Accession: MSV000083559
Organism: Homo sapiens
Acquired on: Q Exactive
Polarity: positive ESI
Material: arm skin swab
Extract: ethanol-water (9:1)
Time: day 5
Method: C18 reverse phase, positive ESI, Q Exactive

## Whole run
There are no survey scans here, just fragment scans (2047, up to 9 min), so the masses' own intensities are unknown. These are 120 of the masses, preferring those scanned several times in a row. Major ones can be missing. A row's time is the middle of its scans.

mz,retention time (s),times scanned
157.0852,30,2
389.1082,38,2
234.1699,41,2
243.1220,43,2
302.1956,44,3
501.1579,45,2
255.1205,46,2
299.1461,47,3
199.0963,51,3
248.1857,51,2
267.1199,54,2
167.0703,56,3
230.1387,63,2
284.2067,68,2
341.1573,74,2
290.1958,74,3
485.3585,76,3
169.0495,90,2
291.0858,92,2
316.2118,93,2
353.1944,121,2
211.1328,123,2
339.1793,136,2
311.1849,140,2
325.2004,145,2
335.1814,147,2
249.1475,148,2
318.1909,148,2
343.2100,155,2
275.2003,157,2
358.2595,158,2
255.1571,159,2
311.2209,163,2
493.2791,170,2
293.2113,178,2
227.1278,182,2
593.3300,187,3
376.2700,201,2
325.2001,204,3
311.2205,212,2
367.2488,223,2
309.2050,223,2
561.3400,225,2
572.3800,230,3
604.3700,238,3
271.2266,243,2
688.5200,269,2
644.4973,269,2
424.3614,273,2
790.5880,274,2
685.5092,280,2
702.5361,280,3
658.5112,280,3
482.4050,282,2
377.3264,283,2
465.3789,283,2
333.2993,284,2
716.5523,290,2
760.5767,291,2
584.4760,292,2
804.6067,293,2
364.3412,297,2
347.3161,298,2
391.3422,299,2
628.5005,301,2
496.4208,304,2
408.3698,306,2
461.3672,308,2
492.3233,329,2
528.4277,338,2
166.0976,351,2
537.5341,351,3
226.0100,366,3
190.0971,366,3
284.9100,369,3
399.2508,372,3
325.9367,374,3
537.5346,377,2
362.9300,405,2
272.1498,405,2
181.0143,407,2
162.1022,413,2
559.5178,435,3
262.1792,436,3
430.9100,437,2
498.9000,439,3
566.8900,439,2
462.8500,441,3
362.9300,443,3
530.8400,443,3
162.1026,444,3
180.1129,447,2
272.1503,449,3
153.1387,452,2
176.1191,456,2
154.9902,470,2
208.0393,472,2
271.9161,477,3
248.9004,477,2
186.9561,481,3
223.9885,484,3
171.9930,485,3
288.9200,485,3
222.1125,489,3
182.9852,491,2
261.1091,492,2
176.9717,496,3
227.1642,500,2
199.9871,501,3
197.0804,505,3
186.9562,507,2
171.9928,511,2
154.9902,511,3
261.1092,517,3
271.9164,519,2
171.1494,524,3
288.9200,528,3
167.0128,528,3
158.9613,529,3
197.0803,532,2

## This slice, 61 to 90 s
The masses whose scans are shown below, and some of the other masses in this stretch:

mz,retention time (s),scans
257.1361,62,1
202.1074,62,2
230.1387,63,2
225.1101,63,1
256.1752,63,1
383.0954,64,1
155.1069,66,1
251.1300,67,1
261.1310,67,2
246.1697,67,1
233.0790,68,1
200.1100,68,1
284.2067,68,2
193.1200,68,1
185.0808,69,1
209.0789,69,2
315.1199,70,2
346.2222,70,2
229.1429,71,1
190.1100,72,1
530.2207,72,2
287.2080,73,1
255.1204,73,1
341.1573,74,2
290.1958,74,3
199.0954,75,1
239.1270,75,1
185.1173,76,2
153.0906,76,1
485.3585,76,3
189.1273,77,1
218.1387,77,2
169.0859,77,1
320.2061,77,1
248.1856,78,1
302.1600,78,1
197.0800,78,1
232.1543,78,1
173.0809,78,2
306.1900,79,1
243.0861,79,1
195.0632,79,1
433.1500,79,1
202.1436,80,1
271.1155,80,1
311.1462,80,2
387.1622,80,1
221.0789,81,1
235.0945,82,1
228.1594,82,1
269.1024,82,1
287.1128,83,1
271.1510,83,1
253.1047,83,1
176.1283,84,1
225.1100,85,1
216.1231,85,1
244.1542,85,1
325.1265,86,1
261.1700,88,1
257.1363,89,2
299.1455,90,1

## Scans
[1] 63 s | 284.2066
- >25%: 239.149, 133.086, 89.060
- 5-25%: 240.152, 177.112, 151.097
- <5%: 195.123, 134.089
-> Tentatively 3,6,9,12,15-Pentaoxaheptadecan-1-ol, CCOCCOCCOCCOCCOCCO (C12H26O6, [M+NH4]+). (p = 0.55). Likely class: Organooxygen compounds.
Ranked candidates for C12H26O6 [M+NH4]+: 0.55 3,6,9,12,15-Pentaoxaheptadecan-1-ol, CCOCCOCCOCCOCCOCCO; 0.45 something else
Annotated peaks: 89.060 C4H9O2+; 133.086 C6H13O3+; 151.097 C6H15O4+ loss of C6H15NO2; 195.123 C8H19O5+ loss of C4H11NO; 239.149 C10H23O6+ loss of C2H7N

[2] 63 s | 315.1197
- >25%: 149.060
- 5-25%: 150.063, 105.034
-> Candidate ion formulas, none certain: C13H19N2O7+ 0.16.

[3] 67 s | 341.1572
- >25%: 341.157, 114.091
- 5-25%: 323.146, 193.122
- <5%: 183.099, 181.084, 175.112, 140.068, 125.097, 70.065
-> Neutral losses: H2O to 323.146. Low-mass fragments fit 70.065 C4H8N+.

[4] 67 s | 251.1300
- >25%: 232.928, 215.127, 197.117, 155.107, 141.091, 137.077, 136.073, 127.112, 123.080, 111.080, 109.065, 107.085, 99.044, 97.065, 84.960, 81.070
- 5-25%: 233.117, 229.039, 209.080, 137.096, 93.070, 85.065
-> Low-mass fragments fit 107.085 C8H11+, 93.070 C7H9+, 81.070 C6H9+.

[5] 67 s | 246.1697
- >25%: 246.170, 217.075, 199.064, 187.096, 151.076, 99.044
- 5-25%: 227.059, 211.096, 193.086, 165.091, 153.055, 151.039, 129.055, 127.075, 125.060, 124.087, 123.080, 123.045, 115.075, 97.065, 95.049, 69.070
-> Ion C12H24NO4+, likely [M]+ of C12H24NO4; structure open. (p = 0.76).
Ranked candidates for C12H24NO4 [M]+: 0.12 2-(6-carboxyhexanoyloxy)ethyl-trimethylazanium, C[N+](C)(C)CCOC(=O)CCCCCC(=O)O (in silico); 0.88 something else
Annotated peaks: 69.070 C5H9+ loss of C7H15NO4; 95.049 C6H7O+; 97.065 C6H9O+ loss of C6H15NO3; 99.044 C5H7O2+ loss of C7H17NO2; 115.075 C6H11O2+ loss of C6H13NO2; 123.045 C7H7O2+; 125.060 C7H9O2+; 127.075 C7H11O2+ loss of C5H13NO2; 129.055 C6H9O3+ loss of C6H15NO; 151.076 C9H11O2+; 165.091 C10H13O2+; 187.096 C9H15O4+ loss of C3H9N; 246.170 precursor

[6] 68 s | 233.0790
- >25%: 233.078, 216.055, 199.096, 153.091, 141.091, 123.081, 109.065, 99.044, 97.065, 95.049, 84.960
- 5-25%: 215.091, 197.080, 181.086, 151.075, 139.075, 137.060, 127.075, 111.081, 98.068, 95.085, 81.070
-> Best ion formula, uncertain: C11H14NaO4+. This scan alone may not settle the call. (p = 0.87).
Annotated peaks: 81.070 C6H9+ loss of C5H5NaO4; 95.049 C6H7O+ loss of C5H7NaO3; 95.085 C7H11+ loss of C4H3NaO4; 97.065 C6H9O+ loss of C5H5NaO3; 99.044 C5H7O2+ loss of C6H7NaO2; 109.065 C7H9O+ loss of C4H5NaO3; 111.081 C7H11O+ loss of C4H3NaO3; 127.075 C7H11O2+ loss of C4H3NaO2; 137.060 C8H9O2+ loss of C3H5NaO2; 139.075 C8H11O2+ loss of C3H3NaO2; 141.091 C8H13O2+ loss of C3HNaO2; 151.075 C9H11O2+ loss of C2H3NaO2; 153.091 C9H13O2+ loss of C2HNaO2; 181.086 C10H13O3+ loss of CHNaO; 197.080 C10H13O4+ loss of CHNa; 233.078 precursor

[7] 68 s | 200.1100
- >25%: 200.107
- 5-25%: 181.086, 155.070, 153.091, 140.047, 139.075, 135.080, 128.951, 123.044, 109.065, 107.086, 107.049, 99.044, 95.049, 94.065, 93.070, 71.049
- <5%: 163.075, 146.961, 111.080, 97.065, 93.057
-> Low-mass fragments fit 107.086 C8H11+, 94.065 C6H8N+, 93.070 C7H9+, 71.049 C4H7O+. Candidate ion formulas, none certain: C10H18NOS+ 0.27.

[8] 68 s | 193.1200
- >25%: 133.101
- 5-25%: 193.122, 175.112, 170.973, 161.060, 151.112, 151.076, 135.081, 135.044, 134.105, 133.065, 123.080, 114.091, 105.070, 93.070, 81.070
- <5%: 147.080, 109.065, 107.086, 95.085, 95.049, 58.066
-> Ion C12H17O2+, likely [M+H]+ of C12H16O2; structure open. (p = 0.70).
Annotated peaks: 81.070 C6H9+ loss of C6H8O2; 93.070 C7H9+ loss of C5H8O2; 95.049 C6H7O+ loss of C6H10O; 95.085 C7H11+ loss of C5H6O2; 105.070 C8H9+ loss of C4H8O2; 107.086 C8H11+ loss of C4H6O2; 109.065 C7H9O+ loss of C5H8O; 133.065 C9H9O+ loss of C3H8O; 133.101 C10H13+ loss of C2H4O2; 135.044 C8H7O2+ loss of C4H10; 135.081 C9H11O+ loss of C3H6O; 147.080 C10H11O+ loss of C2H6O; 151.076 C9H11O2+ loss of C3H6; 151.112 C10H15O+ loss of C2H2O; 175.112 C12H15O+ loss of H2O; 193.122 precursor

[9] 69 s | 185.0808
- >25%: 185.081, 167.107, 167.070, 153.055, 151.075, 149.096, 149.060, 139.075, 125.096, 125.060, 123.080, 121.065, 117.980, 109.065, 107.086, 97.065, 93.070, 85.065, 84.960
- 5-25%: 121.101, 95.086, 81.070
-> Ion C9H13O4+, likely [M+H]+ of C9H12O4; structure open. (p = 0.79).
Annotated peaks: 81.070 C6H9+ loss of C3H4O4; 85.065 C5H9O+ loss of C4H4O3; 93.070 C7H9+ loss of C2H4O4; 95.086 C7H11+ loss of C2H2O4; 97.065 C6H9O+ loss of C3H4O3; 107.086 C8H11+ loss of CH2O4; 109.065 C7H9O+ loss of C2H4O3; 121.065 C8H9O+ loss of CH2O2 + H2O; 125.060 C7H9O2+ loss of C2H4O2; 139.075 C8H11O2+ loss of CH2O2; 149.060 C9H9O2+ loss of 2 H2O; 153.055 C8H9O3+ loss of CH4O; 167.070 C9H11O3+ loss of H2O; 185.081 precursor

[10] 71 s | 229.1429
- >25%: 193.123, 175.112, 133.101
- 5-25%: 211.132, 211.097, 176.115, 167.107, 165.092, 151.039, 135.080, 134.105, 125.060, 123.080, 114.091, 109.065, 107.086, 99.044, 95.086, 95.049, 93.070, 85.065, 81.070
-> Ion C12H21O4+, likely [M+H]+ of C12H20O4; structure open. (p = 0.97).
Annotated peaks: 81.070 C6H9+ loss of C6H12O4; 85.065 C5H9O+ loss of C7H12O3; 93.070 C7H9+ loss of C5H12O4; 95.049 C6H7O+ loss of C6H14O3; 95.086 C7H11+ loss of C5H10O4; 99.044 C5H7O2+ loss of C7H14O2; 107.086 C8H11+ loss of C4H10O4; 109.065 C7H9O+ loss of C5H12O3; 125.060 C7H9O2+ loss of C5H12O2; 133.101 C10H13+; 135.080 C9H11O+; 165.092 C10H13O2+; 167.107 C10H15O2+ loss of C2H6O2; 175.112 C12H15O+ loss of 3 H2O; 193.123 C12H17O2+ loss of 2 H2O; 211.132 C12H19O3+ loss of H2O

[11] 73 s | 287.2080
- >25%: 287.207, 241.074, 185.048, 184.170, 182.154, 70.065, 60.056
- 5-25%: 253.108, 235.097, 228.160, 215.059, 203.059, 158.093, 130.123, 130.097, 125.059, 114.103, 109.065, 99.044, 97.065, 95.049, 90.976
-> Best ion formula, uncertain: C13H27N4O3+. This scan alone may not settle the call. (p = 0.71).
Annotated peaks: 70.065 C4H8N+; 95.049 C6H7O+ loss of C7H20N4O2; 97.065 C6H9O+ loss of C7H18N4O2; 99.044 C5H7O2+ loss of C8H20N4O; 109.065 C7H9O+ loss of C6H18N4O2; 114.103 C5H12N3+ loss of C8H15NO3; 125.059 C7H9O2+ loss of C6H18N4O; 130.097 C5H12N3O+ loss of C8H15NO2; 130.123 C7H16NO+ loss of C6H11N3O2; 158.093 C6H12N3O2+ loss of C7H15NO; 182.154 C11H20NO+ loss of C2H7N3O2; 184.170 C11H22NO+ loss of C2H5N3O2; 228.160 C12H22NO3+ loss of CH5N3; 287.207 precursor

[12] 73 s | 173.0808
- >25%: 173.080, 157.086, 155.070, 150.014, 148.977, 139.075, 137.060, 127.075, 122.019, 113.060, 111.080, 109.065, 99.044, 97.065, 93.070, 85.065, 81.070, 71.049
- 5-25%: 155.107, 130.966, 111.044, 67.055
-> Composition C8H13O4+; not identified further. (p = 1.00).
Annotated peaks: 67.055 C5H7+ loss of C3H6O4; 71.049 C4H7O+ loss of C4H6O3; 81.070 C6H9+ loss of C2H4O4; 85.065 C5H9O+ loss of C3H4O3; 93.070 C7H9+ loss of CH4O4; 97.065 C6H9O+ loss of C2H4O3; 99.044 C5H7O2+ loss of C3H6O2; 109.065 C7H9O+ loss of CH2O2 + H2O; 111.044 C6H7O2+ loss of C2H6O2; 111.080 C7H11O+ loss of CH2O3; 113.060 C6H9O2+ loss of C2H4O2; 127.075 C7H11O2+ loss of CH2O2; 137.060 C8H9O2+ loss of 2 H2O; 155.070 C8H11O3+ loss of H2O; 173.080 precursor

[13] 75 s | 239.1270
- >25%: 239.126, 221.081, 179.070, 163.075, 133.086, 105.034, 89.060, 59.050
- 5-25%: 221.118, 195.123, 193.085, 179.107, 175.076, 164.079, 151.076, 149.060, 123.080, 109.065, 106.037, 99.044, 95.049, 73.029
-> Ion C13H19O4+, likely [M+H]+ of C13H18O4; structure open. (p = 0.90).
Annotated peaks: 59.050 C3H7O+ loss of C10H12O3; 73.029 C3H5O2+ loss of C10H14O2; 89.060 C4H9O2+ loss of C9H10O2; 95.049 C6H7O+ loss of C7H12O3; 99.044 C5H7O2+ loss of C8H12O2; 105.034 C7H5O+ loss of C6H14O3; 109.065 C7H9O+ loss of C6H10O3; 133.086 C6H13O3+ loss of C7H6O; 149.060 C9H9O2+ loss of C4H10O2; 151.076 C9H11O2+ loss of C4H8O2; 163.075 C10H11O2+ loss of C3H8O2; 175.076 C11H11O2+; 179.070 C10H11O3+ loss of C3H8O; 179.107 C11H15O2+ loss of C2H4O2; 193.085 C11H13O3+ loss of C2H6O; 221.118 C13H17O3+ loss of H2O; 239.126 precursor

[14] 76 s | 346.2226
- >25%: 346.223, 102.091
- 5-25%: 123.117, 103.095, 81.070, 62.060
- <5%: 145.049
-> Ion C17H32NO6+, likely [M+H]+ of C17H31NO6; structure open. (p = 0.99).
Ranked candidates for C17H31NO6 [M+H]+: 0.16 CC1(C)CC(OC(=O)CCC(=O)OCCO)CC(C)(C)N1CCO (in silico); 0.05 CC1(C)CC(OCCOC(=O)CCC(=O)O)CC(C)(C)N1CCO (in silico); 0.79 something else
Annotated peaks: 62.060 C2H8NO+; 81.070 C6H9+; 102.091 C5H12NO+; 123.117 C9H15+; 145.049 C6H9O4+; 346.223 precursor

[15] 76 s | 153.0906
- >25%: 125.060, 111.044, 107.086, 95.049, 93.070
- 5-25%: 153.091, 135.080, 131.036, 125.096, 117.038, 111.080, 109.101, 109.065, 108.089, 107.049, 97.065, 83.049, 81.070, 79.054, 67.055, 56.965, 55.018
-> Composition C9H13O2+; not identified further. (p = 1.00).
Annotated peaks: 55.018 C3H3O+ loss of C6H10O; 67.055 C5H7+ loss of C4H6O2; 79.054 C6H7+ loss of C3H6O2; 81.070 C6H9+ loss of C3H4O2; 83.049 C5H7O+ loss of C4H6O; 93.070 C7H9+ loss of C2H4O2; 95.049 C6H7O+ loss of C3H6O; 97.065 C6H9O+ loss of C3H4O; 107.049 C7H7O+ loss of C2H6O; 107.086 C8H11+ loss of CH2O2; 109.065 C7H9O+ loss of C2H4O; 109.101 C8H13+ loss of CO2; 111.044 C6H7O2+ loss of C3H6; 111.080 C7H11O+ loss of C2H2O; 125.060 C7H9O2+ loss of C2H4; 135.080 C9H11O+ loss of H2O; 153.091 precursor

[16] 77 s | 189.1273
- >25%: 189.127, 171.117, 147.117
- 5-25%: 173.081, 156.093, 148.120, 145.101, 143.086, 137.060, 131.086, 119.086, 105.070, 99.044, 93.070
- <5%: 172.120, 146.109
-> Composition C13H17O+; not identified further. (p = 0.93).
Annotated peaks: 93.070 C7H9+ loss of C6H8O; 105.070 C8H9+ loss of C5H8O; 119.086 C9H11+ loss of C4H6O; 131.086 C10H11+ loss of C3H6O; 143.086 C11H11+ loss of C2H6O; 145.101 C11H13+ loss of C2H4O; 147.117 C11H15+ loss of C2H2O; 156.093 C12H12+•; 171.117 C13H15+ loss of H2O; 189.127 precursor

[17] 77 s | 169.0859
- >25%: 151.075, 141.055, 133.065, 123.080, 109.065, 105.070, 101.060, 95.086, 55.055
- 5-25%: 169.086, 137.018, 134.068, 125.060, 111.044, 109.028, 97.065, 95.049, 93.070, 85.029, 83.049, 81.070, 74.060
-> Composition C9H13O3+; not identified further. (p = 1.00).
Annotated peaks: 55.055 C4H7+ loss of C5H6O3; 81.070 C6H9+ loss of C3H4O3; 83.049 C5H7O+ loss of C4H6O2; 85.029 C4H5O2+ loss of C5H8O; 93.070 C7H9+ loss of C2H4O3; 95.049 C6H7O+ loss of C3H6O2; 95.086 C7H11+ loss of C2H2O3; 97.065 C6H9O+ loss of C3H4O2; 101.060 C5H9O2+ loss of C4H4O; 105.070 C8H9+ loss of CH2O2 + H2O; 109.028 C6H5O2+ loss of C3H8O; 109.065 C7H9O+ loss of C2H4O2; 111.044 C6H7O2+ loss of C3H6O; 125.060 C7H9O2+ loss of C2H4O; 133.065 C9H9O+ loss of 2 H2O; 141.055 C7H9O3+ loss of C2H4; 151.075 C9H11O2+ loss of H2O; 169.086 precursor

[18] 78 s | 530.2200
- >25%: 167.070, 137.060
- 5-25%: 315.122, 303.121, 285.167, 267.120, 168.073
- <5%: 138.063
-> Ion C24H36NO12+, likely [M+NH4]+ of C24H32O12; structure open. (p = 0.98).
Annotated peaks: 137.060 C8H9O2+; 167.070 C9H11O3+; 303.121 C17H19O5+

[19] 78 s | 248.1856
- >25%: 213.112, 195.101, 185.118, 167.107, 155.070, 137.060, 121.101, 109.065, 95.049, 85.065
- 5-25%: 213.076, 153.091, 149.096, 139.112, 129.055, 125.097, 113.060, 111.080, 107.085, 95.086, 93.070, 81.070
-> Composition C12H26NO4+; not identified further. (p = 0.91).
Annotated peaks: 81.070 C6H9+; 85.065 C5H9O+ loss of C7H17NO3; 93.070 C7H9+; 95.049 C6H7O+; 95.086 C7H11+; 107.085 C8H11+; 109.065 C7H9O+; 111.080 C7H11O+; 113.060 C6H9O2+; 129.055 C6H9O3+; 139.112 C9H15O+; 149.096 C10H13O+; 153.091 C9H13O2+; 167.107 C10H15O2+; 185.118 C10H17O3+

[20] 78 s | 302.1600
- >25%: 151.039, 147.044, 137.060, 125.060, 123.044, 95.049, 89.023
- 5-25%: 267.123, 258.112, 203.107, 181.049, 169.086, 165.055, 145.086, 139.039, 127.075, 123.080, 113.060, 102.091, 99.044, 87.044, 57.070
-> Ion C14H24NO6+, likely [M+NH4]+ of C14H20O6; structure open. (p = 0.96).
Annotated peaks: 57.070 C4H9+; 87.044 C4H7O2+; 89.023 C3H5O3+; 95.049 C6H7O+; 99.044 C5H7O2+; 113.060 C6H9O2+ loss of C8H15NO4; 123.044 C7H7O2+ loss of C7H17NO4; 125.060 C7H9O2+ loss of C7H15NO4; 127.075 C7H11O2+ loss of C7H13NO4; 137.060 C8H9O2+ loss of C6H15NO4; 139.039 C7H7O3+ loss of C7H17NO3; 145.086 C7H13O3+ loss of C7H11NO3; 147.044 C9H7O2+; 151.039 C8H7O3+; 165.055 C9H9O3+; 169.086 C9H13O3+ loss of C5H11NO3; 203.107 C13H15O2+; 267.123 C14H19O5+ loss of H2O + NH3

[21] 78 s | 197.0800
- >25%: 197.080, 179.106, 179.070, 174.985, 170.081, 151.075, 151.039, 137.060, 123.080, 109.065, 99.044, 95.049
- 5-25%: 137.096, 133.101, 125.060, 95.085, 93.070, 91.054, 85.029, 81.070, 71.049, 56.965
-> Composition C10H13O4+; not identified further. (p = 1.00).
Annotated peaks: 71.049 C4H7O+ loss of C6H6O3; 81.070 C6H9+ loss of C4H4O4; 85.029 C4H5O2+ loss of C6H8O2; 91.054 C7H7+ loss of C3H6O4; 93.070 C7H9+ loss of C3H4O4; 95.049 C6H7O+ loss of C4H6O3; 95.085 C7H11+ loss of C3H2O4; 99.044 C5H7O2+ loss of C5H6O2; 109.065 C7H9O+ loss of C3H4O3; 125.060 C7H9O2+ loss of C3H4O2; 137.060 C8H9O2+ loss of C2H4O2; 151.039 C8H7O3+ loss of C2H6O; 151.075 C9H11O2+ loss of CH2O2; 179.070 C10H11O3+ loss of H2O; 197.080 precursor

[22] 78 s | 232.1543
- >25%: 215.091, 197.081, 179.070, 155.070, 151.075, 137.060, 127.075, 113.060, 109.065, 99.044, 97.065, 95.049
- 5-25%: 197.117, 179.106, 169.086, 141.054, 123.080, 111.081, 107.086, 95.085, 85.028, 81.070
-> Ion C11H22NO4+, likely [M+NH4]+ of C11H18O4; structure open. (p = 0.95).
Annotated peaks: 81.070 C6H9+ loss of C5H13NO4; 85.028 C4H5O2+ loss of C7H17NO2; 95.049 C6H7O+; 95.085 C7H11+ loss of C4H11NO4; 97.065 C6H9O+ loss of C5H13NO3; 99.044 C5H7O2+ loss of C6H15NO2; 107.086 C8H11+; 109.065 C7H9O+; 111.081 C7H11O+ loss of C4H11NO3; 113.060 C6H9O2+ loss of C5H13NO2; 127.075 C7H11O2+ loss of C4H11NO2; 137.060 C8H9O2+; 151.075 C9H11O2+; 155.070 C8H11O3+; 169.086 C9H13O3+; 179.106 C11H15O2+ loss of 2 H2O + NH3; 197.117 C11H17O3+ loss of H2O + NH3

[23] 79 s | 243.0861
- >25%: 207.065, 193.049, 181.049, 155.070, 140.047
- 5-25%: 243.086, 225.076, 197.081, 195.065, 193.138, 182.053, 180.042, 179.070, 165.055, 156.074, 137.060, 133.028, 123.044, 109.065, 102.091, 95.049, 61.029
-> Ion C11H15O6+, likely [M+H]+ of C11H14O6; structure open. (p = 0.99). Likely class: Organooxygen compounds.
Ranked candidates for C11H14O6 [M+H]+: 0.48 2,3-dihydroxy-1-(4-hydroxy-3,5-dimethoxyphenyl)propan-1-one, COc1cc(C(=O)C(O)CO)cc(OC)c1O; 0.04 methyl 2-hydroxy-2-(4-hydroxy-3,5-dimethoxyphenyl)acetate, COC(=O)C(O)c1cc(OC)c(O)c(OC)c1; 0.48 something else
Annotated peaks: 61.029 C2H5O2+ loss of C9H10O4; 95.049 C6H7O+ loss of C5H8O5; 109.065 C7H9O+ loss of C4H6O5; 123.044 C7H7O2+ loss of C4H8O4; 133.028 C8H5O2+; 137.060 C8H9O2+ loss of C3H6O4; 140.047 C7H8O3+•; 155.070 C8H11O3+ loss of C3H4O3; 165.055 C9H9O3+ loss of C2H6O3; 179.070 C10H11O3+ loss of CH2O2 + H2O; 180.042 C9H8O4+•; 181.049 C9H9O4+ loss of C2H6O2; 193.049 C10H9O4+; 195.065 C10H11O4+ loss of CH4O2; 197.081 C10H13O4+ loss of CH2O2; 207.065 C11H11O4+ loss of 2 H2O; 225.076 C11H13O5+ loss of H2O; 243.086 precursor

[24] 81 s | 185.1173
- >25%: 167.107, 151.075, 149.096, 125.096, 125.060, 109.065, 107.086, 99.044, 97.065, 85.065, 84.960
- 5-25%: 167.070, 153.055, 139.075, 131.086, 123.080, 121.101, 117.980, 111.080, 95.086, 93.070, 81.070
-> Composition C10H17O3+; not identified further. (p = 0.99).
Annotated peaks: 81.070 C6H9+ loss of C4H8O3; 85.065 C5H9O+ loss of C5H8O2; 93.070 C7H9+ loss of C3H8O3; 95.086 C7H11+ loss of C3H6O3; 97.065 C6H9O+ loss of C4H8O2; 99.044 C5H7O2+ loss of C5H10O; 107.086 C8H11+ loss of C2H6O3; 109.065 C7H9O+ loss of C3H8O2; 111.080 C7H11O+ loss of C3H6O2; 125.060 C7H9O2+ loss of C3H8O; 131.086 C10H11+ loss of 3 H2O; 139.075 C8H11O2+ loss of C2H6O; 149.096 C10H13O+ loss of 2 H2O; 151.075 C9H11O2+; 167.107 C10H15O2+ loss of H2O

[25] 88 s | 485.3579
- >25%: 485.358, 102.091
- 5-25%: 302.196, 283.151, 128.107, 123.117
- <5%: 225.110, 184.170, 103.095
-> [M+H]+ of C26H48N2O6, probably CC1(C)CC(OC(=O)CCC(=O)OC2CC(C)(C)N(CCO)C(C)(C)C2)CC(C)(C)N1CCO. (p = 0.72). Likely class: Piperidines.
Ranked candidates for C26H48N2O6 [M+H]+: 0.72 CC1(C)CC(OC(=O)CCC(=O)OC2CC(C)(C)N(CCO)C(C)(C)C2)CC(C)(C)N1CCO; 0.04 CCON1C(C)(C)CC(OC(=O)CCC(=O)OC2CC(C)(C)N(OCC)C(C)(C)C2)CC1(C)C; 0.24 something else
Annotated peaks: 102.091 C5H12NO+; 123.117 C9H15+; 128.107 C7H14NO+; 184.170 C11H22NO+ from *C1CC(C)(C)N(CCO)C(C)(C)C1; 302.196 C15H28NO5+ from *OC(=O)CCC(=O)OC1CC(C)(C)N(CCO)C(C)(C)C1; 485.358 precursor

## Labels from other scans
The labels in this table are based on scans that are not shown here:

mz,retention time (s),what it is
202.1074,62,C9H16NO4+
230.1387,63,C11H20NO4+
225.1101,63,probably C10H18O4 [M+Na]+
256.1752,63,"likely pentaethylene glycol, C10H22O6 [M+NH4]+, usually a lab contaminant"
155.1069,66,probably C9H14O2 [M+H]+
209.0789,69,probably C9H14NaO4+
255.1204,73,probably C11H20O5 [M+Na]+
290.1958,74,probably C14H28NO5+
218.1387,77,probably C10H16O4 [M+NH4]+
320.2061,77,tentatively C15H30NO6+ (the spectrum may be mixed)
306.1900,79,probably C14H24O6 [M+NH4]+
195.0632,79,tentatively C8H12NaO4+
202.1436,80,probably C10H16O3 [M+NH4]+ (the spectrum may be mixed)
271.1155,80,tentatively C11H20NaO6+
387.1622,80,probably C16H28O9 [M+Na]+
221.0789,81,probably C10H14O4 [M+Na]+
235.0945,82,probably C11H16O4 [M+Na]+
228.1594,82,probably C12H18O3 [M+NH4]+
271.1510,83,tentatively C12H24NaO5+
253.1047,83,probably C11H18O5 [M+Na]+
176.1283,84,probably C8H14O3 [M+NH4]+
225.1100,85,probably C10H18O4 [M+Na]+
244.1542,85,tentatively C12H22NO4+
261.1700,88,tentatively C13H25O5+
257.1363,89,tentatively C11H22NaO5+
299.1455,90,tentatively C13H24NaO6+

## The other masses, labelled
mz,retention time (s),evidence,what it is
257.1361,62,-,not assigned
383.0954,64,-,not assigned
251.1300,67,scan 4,not assigned
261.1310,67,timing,"probably [M+Na]+ of the molecule that gives 256.1752 (likely pentaethylene glycol), usually a lab contaminant"
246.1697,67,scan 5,probably C12H24NO4 [M]+
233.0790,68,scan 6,tentatively C11H14NaO4+
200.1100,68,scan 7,not assigned
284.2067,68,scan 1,"tentatively 3,6,9,12,15-Pentaoxaheptadecan-1-ol, C12H26O6 [M+NH4]+, usually a lab contaminant"
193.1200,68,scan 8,probably C12H16O2 [M+H]+
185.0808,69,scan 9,probably C9H12O4 [M+H]+
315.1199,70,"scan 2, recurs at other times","not assigned (perhaps background, or a peak's tail)"
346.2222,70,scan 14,probably C17H31NO6 [M+H]+
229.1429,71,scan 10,probably C12H20O4 [M+H]+
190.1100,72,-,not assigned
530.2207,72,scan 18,probably C24H32O12 [M+NH4]+
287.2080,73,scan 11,tentatively C13H27N4O3+
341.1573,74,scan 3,not assigned
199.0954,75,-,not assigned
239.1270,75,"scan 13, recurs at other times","probably C13H18O4 [M+H]+ (perhaps background, or a peak's tail)"
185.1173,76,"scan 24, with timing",probably [M+H]+ of the molecule that gives 202.1436 (C10H16O3)
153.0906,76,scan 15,C9H13O2+
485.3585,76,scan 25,"likely CC1(C)CC(OC(=O)CCC(=O)OC2CC(C)(C)N(CCO)C(C)(C)C2)CC(C)(C)N1CCO, C26H48N2O6 [M+H]+, usually a lab contaminant"
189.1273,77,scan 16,C13H17O+
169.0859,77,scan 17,C9H13O3+
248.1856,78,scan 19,C12H26NO4+
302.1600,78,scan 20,probably C14H20O6 [M+NH4]+
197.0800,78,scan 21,C10H13O4+
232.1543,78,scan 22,probably C11H18O4 [M+NH4]+
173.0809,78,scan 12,C8H13O4+
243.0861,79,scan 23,probably C11H14O6 [M+H]+
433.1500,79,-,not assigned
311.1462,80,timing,probably [M+Na]+ of the molecule that gives 306.1900 (C14H24O6)
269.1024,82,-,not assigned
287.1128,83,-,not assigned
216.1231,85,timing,probably [M+NH4]+ of the molecule that gives 221.0789 (C10H14O4)
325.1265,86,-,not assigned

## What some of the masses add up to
- At 63 s, 2 masses probably come from one molecule, likely pentaethylene glycol (C10H22O6), usually a lab contaminant: 256.1752 [M+NH4]+ and 261.1310 [M+Na]+.
- At 79 s, 2 masses probably come from one molecule, C14H24O6: 306.1900 [M+NH4]+ and 311.1462 [M+Na]+.
- At 80 s, 2 masses probably come from one molecule, C10H16O3: 202.1436 [M+NH4]+ and 185.1173 [M+H]+.
- At 81 s, 2 masses probably come from one molecule, C10H14O4: 221.0789 [M+Na]+ and 216.1231 [M+NH4]+.